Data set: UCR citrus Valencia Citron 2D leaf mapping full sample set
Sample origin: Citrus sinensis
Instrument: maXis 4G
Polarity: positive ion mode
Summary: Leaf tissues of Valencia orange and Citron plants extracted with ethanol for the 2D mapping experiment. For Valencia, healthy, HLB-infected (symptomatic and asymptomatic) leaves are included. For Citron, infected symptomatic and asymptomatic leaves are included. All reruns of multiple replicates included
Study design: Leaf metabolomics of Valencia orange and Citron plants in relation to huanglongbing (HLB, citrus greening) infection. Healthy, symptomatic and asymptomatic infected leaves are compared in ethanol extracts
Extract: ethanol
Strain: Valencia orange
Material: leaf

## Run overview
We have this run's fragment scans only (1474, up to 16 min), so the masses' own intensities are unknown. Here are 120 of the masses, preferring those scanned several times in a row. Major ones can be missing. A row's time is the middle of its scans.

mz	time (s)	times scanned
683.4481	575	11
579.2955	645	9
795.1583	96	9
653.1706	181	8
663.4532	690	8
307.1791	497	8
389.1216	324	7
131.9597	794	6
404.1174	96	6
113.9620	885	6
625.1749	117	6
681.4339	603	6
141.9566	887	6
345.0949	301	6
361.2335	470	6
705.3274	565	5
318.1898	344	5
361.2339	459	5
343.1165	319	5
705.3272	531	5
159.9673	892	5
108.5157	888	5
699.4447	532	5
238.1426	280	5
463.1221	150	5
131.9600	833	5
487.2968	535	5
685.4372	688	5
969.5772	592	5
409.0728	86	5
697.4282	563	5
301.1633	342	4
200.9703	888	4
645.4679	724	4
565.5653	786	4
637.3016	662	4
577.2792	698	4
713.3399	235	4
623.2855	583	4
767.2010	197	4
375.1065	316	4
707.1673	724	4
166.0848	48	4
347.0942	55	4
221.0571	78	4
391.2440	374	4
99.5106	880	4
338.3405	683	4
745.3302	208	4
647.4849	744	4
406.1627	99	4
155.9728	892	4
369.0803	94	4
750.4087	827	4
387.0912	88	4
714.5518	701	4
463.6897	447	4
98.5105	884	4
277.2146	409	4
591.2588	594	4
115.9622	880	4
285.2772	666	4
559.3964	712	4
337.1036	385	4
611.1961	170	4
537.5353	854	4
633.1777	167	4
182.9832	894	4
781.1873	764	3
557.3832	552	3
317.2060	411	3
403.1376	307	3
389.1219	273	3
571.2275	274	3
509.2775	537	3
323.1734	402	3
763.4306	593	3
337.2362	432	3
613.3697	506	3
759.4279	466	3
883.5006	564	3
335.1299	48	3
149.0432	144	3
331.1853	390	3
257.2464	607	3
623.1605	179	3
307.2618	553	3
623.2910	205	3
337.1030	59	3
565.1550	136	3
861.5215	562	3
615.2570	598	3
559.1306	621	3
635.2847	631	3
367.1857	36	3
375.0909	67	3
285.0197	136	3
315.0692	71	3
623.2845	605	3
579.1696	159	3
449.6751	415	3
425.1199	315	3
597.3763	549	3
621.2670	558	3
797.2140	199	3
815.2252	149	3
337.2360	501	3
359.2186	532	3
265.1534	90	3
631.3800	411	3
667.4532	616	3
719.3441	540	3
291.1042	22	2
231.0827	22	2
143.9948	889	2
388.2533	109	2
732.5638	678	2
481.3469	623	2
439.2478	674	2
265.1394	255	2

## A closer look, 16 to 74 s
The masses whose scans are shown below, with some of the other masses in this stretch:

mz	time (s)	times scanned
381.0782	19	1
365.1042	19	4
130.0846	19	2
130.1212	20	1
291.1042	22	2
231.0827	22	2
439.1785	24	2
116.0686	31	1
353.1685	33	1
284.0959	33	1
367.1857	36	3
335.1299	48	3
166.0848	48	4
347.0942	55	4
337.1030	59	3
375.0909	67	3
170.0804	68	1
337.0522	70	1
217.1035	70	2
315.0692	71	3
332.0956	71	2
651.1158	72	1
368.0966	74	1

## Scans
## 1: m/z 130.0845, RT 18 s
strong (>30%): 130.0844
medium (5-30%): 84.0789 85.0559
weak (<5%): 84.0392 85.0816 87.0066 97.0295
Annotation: Neutral losses: CH2O2 to 84.0789. No formula scored well. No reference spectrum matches.

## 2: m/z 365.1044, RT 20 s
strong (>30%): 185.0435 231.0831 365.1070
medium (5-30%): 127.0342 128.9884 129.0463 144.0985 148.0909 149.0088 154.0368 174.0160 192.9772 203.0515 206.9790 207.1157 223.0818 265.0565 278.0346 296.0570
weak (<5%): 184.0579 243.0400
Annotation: Ion C12H22NaO11+, likely [M+Na]+ of C12H22O11; structure open. This scan alone may not settle the call. Confidence 0.76.
Peak assignments: 149.0088: C4H5O6+; 185.0435: C8H9O5+; 203.0515: C6H12NaO6+; 223.0818: C8H15O7+; 231.0831: C8H16NaO6+; 265.0565: C9H13O9+; 365.1070: C12H22NaO11+ (precursor)

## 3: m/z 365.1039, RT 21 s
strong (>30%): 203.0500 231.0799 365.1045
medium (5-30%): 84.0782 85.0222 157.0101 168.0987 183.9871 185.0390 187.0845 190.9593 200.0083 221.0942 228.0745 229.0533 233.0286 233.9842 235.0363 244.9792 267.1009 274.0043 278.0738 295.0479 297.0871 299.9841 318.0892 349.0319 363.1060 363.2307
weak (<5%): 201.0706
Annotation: Ion formula C12H22NaO11+; adduct and structure open. This scan alone may not settle the call. Some main peaks are unassigned, so the spectrum may be mixed.

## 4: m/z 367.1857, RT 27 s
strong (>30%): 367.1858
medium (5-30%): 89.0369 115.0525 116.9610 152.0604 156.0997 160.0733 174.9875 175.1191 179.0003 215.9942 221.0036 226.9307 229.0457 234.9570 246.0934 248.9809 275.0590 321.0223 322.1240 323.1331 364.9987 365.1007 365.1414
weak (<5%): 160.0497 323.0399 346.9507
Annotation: Ion formula C18H27N2O6+; adduct and structure open. This scan alone may not settle the call.

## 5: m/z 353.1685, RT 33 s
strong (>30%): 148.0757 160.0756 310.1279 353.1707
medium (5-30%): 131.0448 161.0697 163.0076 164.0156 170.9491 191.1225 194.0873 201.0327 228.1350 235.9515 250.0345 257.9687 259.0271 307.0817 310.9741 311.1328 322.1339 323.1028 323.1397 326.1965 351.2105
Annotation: Ion formula C17H25N2O6+; adduct and structure open. This scan alone may not settle the call.

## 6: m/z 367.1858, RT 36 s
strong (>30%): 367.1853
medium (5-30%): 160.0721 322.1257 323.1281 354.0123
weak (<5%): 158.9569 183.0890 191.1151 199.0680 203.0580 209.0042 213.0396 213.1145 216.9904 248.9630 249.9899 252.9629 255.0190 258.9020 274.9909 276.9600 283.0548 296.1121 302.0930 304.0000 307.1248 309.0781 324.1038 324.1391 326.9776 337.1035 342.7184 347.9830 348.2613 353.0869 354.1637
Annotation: Ion formula C18H27N2O6+; adduct and structure open. This scan alone may not settle the call.

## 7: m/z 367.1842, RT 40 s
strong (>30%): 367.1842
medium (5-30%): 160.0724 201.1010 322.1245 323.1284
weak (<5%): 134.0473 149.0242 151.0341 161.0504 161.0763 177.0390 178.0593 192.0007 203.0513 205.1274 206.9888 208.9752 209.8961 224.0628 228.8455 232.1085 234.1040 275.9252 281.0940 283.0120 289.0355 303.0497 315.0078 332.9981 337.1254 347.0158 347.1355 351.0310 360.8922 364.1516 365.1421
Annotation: Ion formula C18H27N2O6+; adduct and structure open. This scan alone may not settle the call.

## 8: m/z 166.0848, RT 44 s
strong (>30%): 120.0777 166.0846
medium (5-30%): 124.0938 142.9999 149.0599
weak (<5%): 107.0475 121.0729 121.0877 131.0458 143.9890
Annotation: Tentative formulas, best first: C7H13NNaO2+ 0.12. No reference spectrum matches.

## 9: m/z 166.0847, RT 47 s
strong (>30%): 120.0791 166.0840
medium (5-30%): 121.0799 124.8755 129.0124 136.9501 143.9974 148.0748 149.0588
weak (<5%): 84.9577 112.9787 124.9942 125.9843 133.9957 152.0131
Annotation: Ion C9H12NO2+, likely [M+H]+ of C9H11NO2; structure open. This scan alone may not settle the call. Confidence 0.76.
Ranked candidates: Cinnamic acid, O=C(O)C=Cc1ccccc1 as [M+NH4]+: 0.07; Phenylalanine, NC(Cc1ccccc1)C(=O)O as [M+H]+: 0.05; none of these: 0.88
Peak assignments: 120.0791: C8H10N+; 148.0748: C9H10NO+; 149.0588: C9H9O2+; 166.0840: C9H12NO2+ (precursor)

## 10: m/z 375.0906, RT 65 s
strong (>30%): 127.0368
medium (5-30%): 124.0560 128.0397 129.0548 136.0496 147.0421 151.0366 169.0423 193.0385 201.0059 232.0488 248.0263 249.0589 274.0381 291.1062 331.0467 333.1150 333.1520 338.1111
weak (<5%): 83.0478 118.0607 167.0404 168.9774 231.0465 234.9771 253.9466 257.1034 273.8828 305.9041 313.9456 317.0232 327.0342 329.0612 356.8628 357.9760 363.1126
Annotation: Ion formula probably C15H19O11+. This scan alone may not settle the call. Some main peaks are unassigned, so the spectrum may be mixed.

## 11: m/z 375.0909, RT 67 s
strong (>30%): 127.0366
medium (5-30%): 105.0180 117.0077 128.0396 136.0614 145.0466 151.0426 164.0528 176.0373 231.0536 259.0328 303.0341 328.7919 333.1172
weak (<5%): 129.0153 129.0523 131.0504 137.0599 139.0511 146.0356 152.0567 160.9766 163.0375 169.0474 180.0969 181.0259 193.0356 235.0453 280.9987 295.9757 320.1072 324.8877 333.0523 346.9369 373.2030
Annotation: Ion formula probably C15H19O11+. This scan alone may not settle the call. Some main peaks are unassigned, so the spectrum may be mixed.

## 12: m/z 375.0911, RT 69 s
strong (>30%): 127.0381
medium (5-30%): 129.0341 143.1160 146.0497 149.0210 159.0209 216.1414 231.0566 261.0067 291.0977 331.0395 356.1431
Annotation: Ion formula probably C15H19O11+. This scan alone may not settle the call. Confidence 0.87.
Peak assignments: 127.0381: C6H7O3+; 129.0341: C9H5O+

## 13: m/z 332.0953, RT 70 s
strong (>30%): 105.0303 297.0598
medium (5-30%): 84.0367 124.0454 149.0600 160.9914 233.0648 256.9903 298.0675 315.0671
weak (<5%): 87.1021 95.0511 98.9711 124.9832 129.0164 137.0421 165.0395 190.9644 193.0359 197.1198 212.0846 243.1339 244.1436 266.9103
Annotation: Ion formula C13H18NO9+; adduct and structure open. This scan alone may not settle the call. Some main peaks are unassigned, so the spectrum may be mixed.

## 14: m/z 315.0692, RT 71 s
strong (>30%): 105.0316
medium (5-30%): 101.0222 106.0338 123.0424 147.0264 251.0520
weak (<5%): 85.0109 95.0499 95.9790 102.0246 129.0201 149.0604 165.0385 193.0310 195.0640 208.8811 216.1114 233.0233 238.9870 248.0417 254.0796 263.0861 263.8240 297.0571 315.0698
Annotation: Tentative formulas, best first: C12H10F3N4O3+ 0.12. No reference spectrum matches.

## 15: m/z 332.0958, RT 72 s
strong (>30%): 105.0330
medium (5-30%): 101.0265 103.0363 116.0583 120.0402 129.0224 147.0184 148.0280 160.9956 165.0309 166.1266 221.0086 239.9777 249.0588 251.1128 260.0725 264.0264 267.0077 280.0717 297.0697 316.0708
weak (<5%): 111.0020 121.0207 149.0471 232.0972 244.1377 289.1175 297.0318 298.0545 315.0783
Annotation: Ion C13H18NO9+, likely [M+NH4]+ of C13H14O9; structure open. This scan alone may not settle the call. Confidence 0.81.
Ranked candidates for C13H14O9 [M+NH4]+: 2-benzoyloxy-3,4,5-trihydroxyhexanedioic acid, O=C(OC(C(=O)O)C(O)C(O)C(O)C(=O)O)c1ccccc1: 0.45; none of these: 0.55
Peak assignments: 105.0330: C7H5O+; 249.0588: C9H13O8+; 298.0545: C12H12NO8+

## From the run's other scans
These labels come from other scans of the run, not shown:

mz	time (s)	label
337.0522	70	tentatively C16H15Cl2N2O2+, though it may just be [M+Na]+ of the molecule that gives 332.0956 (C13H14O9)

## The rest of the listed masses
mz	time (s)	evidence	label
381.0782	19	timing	probably [M+K]+ of the molecule that gives 365.1042 (C12H22O11)
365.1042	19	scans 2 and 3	probably C12H22O11 [M+Na]+
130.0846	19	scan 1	unknown
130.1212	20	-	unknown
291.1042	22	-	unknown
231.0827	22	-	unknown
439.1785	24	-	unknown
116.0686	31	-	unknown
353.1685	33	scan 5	probably C17H25N2O6+
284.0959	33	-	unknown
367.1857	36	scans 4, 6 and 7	probably C18H27N2O6+
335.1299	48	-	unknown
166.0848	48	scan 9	probably C9H11NO2 [M+H]+
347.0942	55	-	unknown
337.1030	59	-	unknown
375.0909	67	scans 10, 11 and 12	tentatively C15H19O11+ (the spectrum may be mixed)
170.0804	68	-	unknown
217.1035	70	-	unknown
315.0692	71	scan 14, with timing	probably [M+H]+ of the molecule that gives 332.0956 (C13H14O9)
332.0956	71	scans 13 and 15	probably C13H14O9 [M+NH4]+
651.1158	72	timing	probably [2M+Na]+ of the molecule that gives 332.0956 (C13H14O9)
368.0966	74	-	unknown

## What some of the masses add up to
- At 19 s, 2 masses probably come from one molecule, C12H22O11: 365.1042 [M+Na]+ and 381.0782 [M+K]+.
- At 71 s, 3 masses probably come from one molecule, C13H14O9: 332.0956 [M+NH4]+, 315.0692 [M+H]+ and 651.1158 [2M+Na]+.